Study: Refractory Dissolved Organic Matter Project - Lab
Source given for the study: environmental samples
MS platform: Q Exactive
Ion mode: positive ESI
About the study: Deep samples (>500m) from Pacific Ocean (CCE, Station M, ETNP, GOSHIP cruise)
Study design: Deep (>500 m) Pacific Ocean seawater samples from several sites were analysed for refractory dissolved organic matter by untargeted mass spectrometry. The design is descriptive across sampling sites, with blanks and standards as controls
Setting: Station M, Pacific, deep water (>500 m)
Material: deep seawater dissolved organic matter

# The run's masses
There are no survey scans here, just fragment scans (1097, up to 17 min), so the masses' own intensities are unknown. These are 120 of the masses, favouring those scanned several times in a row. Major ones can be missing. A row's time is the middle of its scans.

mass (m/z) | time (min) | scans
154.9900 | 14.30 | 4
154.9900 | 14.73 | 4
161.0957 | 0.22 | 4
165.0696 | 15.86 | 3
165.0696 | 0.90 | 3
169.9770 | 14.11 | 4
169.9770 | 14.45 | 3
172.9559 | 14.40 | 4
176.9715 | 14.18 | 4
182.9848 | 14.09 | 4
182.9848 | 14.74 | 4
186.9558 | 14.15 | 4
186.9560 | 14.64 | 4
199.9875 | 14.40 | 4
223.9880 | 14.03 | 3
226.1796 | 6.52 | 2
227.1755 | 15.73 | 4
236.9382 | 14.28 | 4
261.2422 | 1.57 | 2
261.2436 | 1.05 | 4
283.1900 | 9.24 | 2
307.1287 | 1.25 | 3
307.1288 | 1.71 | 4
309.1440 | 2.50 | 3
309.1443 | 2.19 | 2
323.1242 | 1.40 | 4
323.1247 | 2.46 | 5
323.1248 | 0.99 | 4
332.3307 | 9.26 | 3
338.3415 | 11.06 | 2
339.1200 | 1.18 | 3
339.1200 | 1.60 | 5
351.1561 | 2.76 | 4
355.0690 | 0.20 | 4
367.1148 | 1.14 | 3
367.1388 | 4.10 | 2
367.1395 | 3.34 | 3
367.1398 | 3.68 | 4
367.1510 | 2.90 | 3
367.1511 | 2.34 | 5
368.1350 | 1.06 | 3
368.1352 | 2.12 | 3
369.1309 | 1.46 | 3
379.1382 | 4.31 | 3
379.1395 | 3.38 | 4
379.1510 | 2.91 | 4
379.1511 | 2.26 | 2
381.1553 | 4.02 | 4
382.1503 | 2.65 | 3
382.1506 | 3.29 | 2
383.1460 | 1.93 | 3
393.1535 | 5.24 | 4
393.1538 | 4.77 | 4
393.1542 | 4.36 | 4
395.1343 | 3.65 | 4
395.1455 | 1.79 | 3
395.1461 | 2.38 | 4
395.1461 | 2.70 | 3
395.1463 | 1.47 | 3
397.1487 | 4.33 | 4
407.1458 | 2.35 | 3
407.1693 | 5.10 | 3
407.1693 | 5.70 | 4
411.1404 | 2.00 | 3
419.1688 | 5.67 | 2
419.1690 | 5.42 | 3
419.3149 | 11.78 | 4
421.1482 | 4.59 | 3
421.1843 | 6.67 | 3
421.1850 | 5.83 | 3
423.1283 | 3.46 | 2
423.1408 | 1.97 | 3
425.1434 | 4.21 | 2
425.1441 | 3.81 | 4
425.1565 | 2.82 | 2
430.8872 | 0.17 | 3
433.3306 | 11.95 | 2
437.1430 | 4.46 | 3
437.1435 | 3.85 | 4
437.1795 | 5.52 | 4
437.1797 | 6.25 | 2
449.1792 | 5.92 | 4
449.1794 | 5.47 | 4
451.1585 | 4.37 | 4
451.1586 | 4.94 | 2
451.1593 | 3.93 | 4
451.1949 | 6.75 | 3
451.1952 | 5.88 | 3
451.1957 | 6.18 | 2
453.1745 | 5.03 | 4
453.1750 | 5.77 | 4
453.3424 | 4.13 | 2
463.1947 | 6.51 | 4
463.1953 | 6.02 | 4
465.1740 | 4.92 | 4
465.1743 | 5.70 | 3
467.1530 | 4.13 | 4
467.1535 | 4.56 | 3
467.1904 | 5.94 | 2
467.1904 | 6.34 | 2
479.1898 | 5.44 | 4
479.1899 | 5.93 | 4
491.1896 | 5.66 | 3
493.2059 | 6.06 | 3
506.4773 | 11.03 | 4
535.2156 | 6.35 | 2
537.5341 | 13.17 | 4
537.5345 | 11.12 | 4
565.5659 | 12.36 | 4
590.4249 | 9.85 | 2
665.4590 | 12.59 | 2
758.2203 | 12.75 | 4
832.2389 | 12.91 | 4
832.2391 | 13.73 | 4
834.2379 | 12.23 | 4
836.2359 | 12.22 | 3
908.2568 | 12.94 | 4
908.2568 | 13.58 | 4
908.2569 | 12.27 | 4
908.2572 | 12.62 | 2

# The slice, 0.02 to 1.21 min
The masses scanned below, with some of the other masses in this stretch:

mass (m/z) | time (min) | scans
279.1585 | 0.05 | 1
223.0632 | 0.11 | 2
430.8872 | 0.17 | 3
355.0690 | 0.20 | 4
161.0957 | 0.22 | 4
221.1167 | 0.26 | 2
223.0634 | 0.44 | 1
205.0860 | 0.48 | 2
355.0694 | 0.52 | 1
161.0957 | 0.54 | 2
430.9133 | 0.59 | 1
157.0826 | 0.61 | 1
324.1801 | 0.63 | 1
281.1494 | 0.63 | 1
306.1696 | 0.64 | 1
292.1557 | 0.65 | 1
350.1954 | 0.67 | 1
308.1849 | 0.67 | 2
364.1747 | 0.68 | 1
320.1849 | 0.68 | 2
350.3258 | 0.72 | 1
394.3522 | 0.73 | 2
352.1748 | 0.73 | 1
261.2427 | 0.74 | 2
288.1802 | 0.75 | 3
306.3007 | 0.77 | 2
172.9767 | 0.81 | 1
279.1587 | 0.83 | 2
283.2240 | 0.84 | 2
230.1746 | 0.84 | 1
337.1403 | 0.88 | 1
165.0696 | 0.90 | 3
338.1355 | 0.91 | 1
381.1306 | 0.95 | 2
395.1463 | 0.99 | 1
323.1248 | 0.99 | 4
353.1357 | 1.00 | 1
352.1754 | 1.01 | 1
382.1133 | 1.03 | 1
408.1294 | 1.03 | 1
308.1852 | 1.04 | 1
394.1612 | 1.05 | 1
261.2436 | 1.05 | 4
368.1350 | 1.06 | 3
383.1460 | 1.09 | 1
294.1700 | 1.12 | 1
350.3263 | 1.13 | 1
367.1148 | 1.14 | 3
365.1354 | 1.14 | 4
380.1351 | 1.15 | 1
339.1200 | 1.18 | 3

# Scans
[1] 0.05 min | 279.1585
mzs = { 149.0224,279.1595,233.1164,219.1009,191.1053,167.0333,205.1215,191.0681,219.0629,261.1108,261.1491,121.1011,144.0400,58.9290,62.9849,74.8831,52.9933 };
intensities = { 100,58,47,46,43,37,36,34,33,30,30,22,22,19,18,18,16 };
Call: Likely formula C16H22O4 ([M+H]+, ion C16H23O4+).
Peaks: 121.1011 C9H13+ (C7H10O4 lost) | 149.0224 C8H5O3+ (C8H18O lost) | 167.0333 C8H7O4+ (C8H16 lost) | 191.1053 C12H15O2+ (C4H8O2 lost) | 205.1215 C13H17O2+ (C3H6O2 lost) | 219.1009 C13H15O3+ (C3H8O lost) | 233.1164 C14H17O3+ (C2H6O lost) | 279.1595 C16H23O4+ precursor

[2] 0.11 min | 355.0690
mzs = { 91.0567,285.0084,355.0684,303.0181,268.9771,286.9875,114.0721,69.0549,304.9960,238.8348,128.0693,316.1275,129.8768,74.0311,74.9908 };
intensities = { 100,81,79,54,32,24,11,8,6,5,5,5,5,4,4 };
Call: Reads as siloxane background ion. A better scan would help confirm this.

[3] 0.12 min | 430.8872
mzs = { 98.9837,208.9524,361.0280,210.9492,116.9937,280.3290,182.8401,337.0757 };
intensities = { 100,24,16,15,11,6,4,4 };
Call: Reads as inorganic or metal-containing ion.

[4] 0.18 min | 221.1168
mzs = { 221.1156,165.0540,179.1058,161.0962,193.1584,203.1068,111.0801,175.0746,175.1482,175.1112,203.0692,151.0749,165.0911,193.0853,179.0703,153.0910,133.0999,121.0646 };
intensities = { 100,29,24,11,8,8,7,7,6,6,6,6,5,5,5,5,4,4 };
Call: Likely formula C13H16O3 ([M+H]+, ion C13H17O3+).
Peaks: 111.0801 C7H11O+ (C6H6O2 lost) | 121.0646 C8H9O+ (C5H8O2 lost) | 133.0999 C10H13+ (C3H4O3 lost) | 151.0749 C9H11O2+ (C4H6O lost) | 153.0910 C9H13O2+ (C4H4O lost) | 161.0962 C11H13O+ (C2H4O2 lost) | 165.0540 C9H9O3+ (C4H8 lost) | 165.0911 C10H13O2+ (C3H4O lost) | 175.0746 C11H11O2+ (C2H6O lost) | 175.1112 C12H15O+ (CH2O2 lost) | 179.0703 C10H11O3+ (C3H6 lost) | 179.1058 C11H15O2+ (C2H2O lost) | 193.0853 C11H13O3+ (C2H4 lost) | 203.1068 C13H15O2+ (H2O lost) | 221.1156 C13H17O3+ precursor

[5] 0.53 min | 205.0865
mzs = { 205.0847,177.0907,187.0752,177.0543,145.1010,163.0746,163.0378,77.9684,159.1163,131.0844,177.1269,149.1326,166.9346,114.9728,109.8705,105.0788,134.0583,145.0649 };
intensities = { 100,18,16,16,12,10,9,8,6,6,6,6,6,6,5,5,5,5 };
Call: Ion formula probably C12H13O3+. A better scan would help confirm this.
Peaks: 131.0844 C10H11+ (C2H2O3 lost) | 145.0649 C10H9O+ (C2H4O2 lost) | 163.0378 C9H7O3+ (C3H6 lost) | 163.0746 C10H11O2+ (C2H2O lost) | 177.0543 C10H9O3+ (C2H4 lost) | 177.0907 C11H13O2+ (CO lost) | 187.0752 C12H11O2+ (H2O lost) | 205.0847 C12H13O3+ precursor

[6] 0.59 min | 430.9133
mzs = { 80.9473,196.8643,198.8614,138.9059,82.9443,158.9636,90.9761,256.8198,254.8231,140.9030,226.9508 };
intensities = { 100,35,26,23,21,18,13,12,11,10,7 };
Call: Reads as salt cluster ion.

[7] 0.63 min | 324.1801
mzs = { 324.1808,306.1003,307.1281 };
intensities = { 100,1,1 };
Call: Ion formula probably C17H26NO5+. A better scan would help confirm this.

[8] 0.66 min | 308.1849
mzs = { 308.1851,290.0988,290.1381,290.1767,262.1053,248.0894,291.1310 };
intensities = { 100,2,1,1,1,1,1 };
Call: Ion formula probably C17H26NO4+. A better scan would help confirm this.

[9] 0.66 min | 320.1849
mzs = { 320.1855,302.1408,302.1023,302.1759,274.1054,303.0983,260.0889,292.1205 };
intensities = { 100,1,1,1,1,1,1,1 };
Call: Ion formula probably C18H26NO4+. A better scan would help confirm this.

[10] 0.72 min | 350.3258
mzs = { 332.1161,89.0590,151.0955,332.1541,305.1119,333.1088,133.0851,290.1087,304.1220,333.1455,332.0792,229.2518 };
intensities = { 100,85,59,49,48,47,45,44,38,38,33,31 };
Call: Ion formula probably C19H44NO4+.

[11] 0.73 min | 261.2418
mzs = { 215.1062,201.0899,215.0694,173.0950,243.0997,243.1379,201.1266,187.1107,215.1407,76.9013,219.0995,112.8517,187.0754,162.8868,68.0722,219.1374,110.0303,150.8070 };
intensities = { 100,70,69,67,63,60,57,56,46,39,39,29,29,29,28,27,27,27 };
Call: Ion formula probably C15H33O3+. This spectrum alone may not be enough to confirm it.

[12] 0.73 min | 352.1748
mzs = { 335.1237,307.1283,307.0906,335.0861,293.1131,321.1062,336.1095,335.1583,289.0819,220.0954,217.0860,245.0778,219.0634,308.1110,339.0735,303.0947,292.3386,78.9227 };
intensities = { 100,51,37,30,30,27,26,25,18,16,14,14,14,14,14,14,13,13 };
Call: Reads as metal adduct ion. A better scan would help confirm this.

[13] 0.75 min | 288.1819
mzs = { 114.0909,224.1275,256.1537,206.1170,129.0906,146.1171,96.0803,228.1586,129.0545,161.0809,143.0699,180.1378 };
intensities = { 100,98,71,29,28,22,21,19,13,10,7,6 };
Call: Fragments with one fitting formula: 146.1171 C7H16NO2+, 143.0699 C7H11O3+, 129.0906 C7H13O2+, 129.0545 C6H9O3+, 114.0909 C6H12NO+, 96.0803 C6H10N+.

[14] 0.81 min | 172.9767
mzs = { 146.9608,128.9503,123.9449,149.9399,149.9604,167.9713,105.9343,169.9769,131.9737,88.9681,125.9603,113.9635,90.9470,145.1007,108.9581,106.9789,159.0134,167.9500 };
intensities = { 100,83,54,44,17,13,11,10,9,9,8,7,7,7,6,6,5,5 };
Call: Reads as inorganic or metal-containing ion.

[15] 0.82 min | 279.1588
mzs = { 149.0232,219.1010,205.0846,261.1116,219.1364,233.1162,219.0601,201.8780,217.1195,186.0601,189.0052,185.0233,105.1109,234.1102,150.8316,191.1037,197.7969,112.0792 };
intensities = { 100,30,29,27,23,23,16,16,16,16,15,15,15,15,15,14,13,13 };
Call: Tentatively Dibutyl phthalate, CCCCOC(=O)c1ccccc1C(=O)OCCCC or a related isomer (C16H22O4, [M+H]+).

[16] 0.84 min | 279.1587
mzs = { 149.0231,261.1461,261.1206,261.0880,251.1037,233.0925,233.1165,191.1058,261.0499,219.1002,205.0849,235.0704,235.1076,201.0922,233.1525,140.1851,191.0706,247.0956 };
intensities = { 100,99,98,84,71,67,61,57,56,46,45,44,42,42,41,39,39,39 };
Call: Likely formula C16H22O4 ([M+H]+, ion C16H23O4+).

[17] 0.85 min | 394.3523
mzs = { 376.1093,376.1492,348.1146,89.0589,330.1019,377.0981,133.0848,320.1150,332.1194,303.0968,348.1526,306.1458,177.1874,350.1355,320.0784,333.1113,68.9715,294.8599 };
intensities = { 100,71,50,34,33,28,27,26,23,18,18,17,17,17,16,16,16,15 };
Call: Ion formula probably C21H48NO5+. This spectrum alone may not be enough to confirm it.

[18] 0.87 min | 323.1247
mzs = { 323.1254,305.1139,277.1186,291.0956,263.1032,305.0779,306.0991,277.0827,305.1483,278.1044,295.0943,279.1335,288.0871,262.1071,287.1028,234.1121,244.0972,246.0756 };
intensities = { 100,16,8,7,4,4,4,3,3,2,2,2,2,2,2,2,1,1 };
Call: Losses from the precursor: H2O to 305.1139, CH2O2 to 277.1186, C2H6O to 277.0827, C2H4O2 to 263.1032.

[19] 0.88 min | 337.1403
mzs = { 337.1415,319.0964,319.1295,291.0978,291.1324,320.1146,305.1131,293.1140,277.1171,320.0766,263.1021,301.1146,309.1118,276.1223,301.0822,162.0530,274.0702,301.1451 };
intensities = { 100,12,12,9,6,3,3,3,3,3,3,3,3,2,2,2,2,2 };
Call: Losses from the precursor: H2O to 319.1295, CH4O to 305.1131, C2H6O to 291.0978.

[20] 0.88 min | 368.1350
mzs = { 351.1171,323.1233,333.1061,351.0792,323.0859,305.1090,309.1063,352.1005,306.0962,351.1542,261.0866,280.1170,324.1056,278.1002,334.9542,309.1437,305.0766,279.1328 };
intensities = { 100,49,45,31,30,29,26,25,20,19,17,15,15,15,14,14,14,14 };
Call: Reads as metal adduct ion.

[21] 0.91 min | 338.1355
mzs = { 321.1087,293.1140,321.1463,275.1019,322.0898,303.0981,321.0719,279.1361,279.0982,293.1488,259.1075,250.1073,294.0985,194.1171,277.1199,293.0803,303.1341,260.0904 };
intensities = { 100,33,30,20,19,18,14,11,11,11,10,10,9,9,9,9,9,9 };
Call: Losses from the precursor: NH3 to 321.1087, H2O + NH3 to 303.0981, CH3NO to 293.1140.

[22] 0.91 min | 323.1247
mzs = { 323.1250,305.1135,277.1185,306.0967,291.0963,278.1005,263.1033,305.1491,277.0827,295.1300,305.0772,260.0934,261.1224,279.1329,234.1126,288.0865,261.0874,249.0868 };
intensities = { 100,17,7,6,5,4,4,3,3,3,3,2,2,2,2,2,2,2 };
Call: Losses from the precursor: NH3 to 306.0967, H2O to 305.1135, CH2O2 to 277.1185, C2H4O2 to 263.1033. Ranked ion formulas (unconfirmed): C13H21ClN4NaO2+ 0.13.

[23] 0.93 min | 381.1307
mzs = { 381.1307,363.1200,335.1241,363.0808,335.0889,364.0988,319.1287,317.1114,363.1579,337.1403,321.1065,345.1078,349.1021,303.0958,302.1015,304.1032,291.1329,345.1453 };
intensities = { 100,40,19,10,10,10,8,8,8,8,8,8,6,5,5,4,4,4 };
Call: Ion formula probably C20H22NaO6+.
Peaks: 319.1287 C19H20NaO3+ (CH2O3 lost) | 335.0889 C18H16NaO5+ (C2H6O lost) | 335.1241 C19H20NaO4+ (CH2O2 lost) | 337.1403 C19H22NaO4+ (CO2 lost) | 349.1021 C19H18NaO5+ (CH4O lost) | 363.1200 C20H20NaO5+ (H2O lost) | 381.1307 C20H22NaO6+ precursor

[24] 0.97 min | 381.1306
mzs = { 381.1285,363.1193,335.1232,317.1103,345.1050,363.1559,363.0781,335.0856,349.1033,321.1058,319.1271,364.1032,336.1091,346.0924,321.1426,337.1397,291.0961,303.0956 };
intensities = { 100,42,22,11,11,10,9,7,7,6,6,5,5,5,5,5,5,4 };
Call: Reads as metal adduct ion.

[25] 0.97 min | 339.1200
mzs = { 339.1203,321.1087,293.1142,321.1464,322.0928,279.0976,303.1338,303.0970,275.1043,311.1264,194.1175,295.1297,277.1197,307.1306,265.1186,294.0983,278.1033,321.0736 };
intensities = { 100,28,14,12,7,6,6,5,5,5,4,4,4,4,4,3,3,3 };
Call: Losses from the precursor: NH3 to 322.0928, H2O to 321.1087, CH2O2 to 293.1142, C2H4O2 to 279.0976.

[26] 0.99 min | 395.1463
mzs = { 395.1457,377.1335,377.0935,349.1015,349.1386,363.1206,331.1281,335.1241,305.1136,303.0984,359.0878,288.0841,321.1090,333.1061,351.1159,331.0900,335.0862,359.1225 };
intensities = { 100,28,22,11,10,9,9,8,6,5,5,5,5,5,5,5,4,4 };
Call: Reads as metal adduct ion.

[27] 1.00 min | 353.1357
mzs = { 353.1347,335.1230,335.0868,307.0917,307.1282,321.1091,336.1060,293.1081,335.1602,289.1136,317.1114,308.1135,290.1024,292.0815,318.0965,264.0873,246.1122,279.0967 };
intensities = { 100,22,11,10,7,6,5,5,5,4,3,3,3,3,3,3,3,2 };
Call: Losses from the precursor: CH4O to 321.1091, CH3NO to 308.1135.

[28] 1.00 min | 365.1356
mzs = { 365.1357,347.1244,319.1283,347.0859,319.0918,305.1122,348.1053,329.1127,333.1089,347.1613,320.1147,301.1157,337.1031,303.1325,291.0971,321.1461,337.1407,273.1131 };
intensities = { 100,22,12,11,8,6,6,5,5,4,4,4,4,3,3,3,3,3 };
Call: Losses from the precursor: H2O to 347.1244, CH4O to 333.1089, 2 H2O to 329.1127, CH2O2 to 319.1283.

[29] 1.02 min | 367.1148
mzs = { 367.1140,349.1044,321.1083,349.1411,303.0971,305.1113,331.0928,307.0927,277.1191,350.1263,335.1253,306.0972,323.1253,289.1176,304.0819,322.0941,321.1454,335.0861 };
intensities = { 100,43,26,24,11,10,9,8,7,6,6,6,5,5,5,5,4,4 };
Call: Ion formula C16H19N2O8+; adduct and structure open.

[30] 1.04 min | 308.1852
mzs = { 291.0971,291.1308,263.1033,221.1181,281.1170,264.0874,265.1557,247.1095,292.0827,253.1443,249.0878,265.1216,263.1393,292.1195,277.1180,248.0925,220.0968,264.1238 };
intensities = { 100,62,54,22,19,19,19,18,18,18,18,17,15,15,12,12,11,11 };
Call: Ion formula probably C17H26NO4+. Much of the strong signal is not assigned to this ion.

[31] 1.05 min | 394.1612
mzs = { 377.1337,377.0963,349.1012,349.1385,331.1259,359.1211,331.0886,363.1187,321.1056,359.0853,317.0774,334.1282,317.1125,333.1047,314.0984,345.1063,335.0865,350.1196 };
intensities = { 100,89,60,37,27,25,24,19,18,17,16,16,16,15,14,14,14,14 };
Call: Losses from the precursor: NH3 to 377.1337, CH5N to 363.1187, CH3NO to 349.1385, C3H9N to 335.0865.

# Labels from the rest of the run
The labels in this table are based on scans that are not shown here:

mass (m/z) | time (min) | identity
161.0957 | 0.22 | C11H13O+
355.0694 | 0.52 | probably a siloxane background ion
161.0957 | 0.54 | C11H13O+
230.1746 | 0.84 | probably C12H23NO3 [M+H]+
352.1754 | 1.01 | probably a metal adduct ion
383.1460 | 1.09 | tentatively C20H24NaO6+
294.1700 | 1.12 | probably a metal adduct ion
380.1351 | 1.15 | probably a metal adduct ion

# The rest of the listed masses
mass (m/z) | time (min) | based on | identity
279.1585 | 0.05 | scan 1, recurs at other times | probably C16H22O4 [M+H]+ (perhaps background, or a peak's tail)
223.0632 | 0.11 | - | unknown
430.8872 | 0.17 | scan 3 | probably an inorganic or metal-containing ion
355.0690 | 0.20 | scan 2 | probably a siloxane background ion
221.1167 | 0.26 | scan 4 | probably C13H16O3 [M+H]+
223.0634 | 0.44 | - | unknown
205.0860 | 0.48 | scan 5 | tentatively C12H13O3+
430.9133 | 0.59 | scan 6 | probably a salt cluster ion
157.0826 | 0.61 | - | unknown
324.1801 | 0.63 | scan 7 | tentatively C17H26NO5+
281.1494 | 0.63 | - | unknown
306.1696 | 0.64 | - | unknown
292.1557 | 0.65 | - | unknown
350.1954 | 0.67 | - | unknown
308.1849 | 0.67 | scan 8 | tentatively C17H26NO4+
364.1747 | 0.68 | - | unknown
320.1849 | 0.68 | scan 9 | tentatively C18H26NO4+
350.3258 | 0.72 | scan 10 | tentatively C19H44NO4+
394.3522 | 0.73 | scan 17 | tentatively C21H48NO5+
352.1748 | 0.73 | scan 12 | probably a metal adduct ion
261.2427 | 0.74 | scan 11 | tentatively C15H33O3+
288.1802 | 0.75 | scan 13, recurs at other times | unknown (perhaps background, or a peak's tail)
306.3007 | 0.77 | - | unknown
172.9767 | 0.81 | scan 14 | probably an inorganic or metal-containing ion
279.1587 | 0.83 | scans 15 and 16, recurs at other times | tentatively Dibutyl phthalate or an isomer, C16H22O4 [M+H]+, usually a lab contaminant (perhaps background, or a peak's tail)
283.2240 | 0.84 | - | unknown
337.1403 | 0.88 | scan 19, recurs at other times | unknown (perhaps background, or a peak's tail)
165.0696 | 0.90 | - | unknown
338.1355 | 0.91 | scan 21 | unknown
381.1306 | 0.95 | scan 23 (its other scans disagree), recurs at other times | tentatively C20H22NaO6+ (perhaps background, or a peak's tail)
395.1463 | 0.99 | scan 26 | probably a metal adduct ion
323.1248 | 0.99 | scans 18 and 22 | unknown
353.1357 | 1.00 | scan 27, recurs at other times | unknown (perhaps background, or a peak's tail)
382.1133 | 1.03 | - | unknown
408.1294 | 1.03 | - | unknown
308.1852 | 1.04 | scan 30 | tentatively C17H26NO4+ (the spectrum may be mixed)
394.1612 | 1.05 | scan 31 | unknown
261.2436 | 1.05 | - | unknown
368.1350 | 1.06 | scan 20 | probably a metal adduct ion
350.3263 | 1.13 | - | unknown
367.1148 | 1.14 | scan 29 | probably C16H19N2O8+
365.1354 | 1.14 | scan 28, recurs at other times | unknown (perhaps background, or a peak's tail)
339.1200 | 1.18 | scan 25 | unknown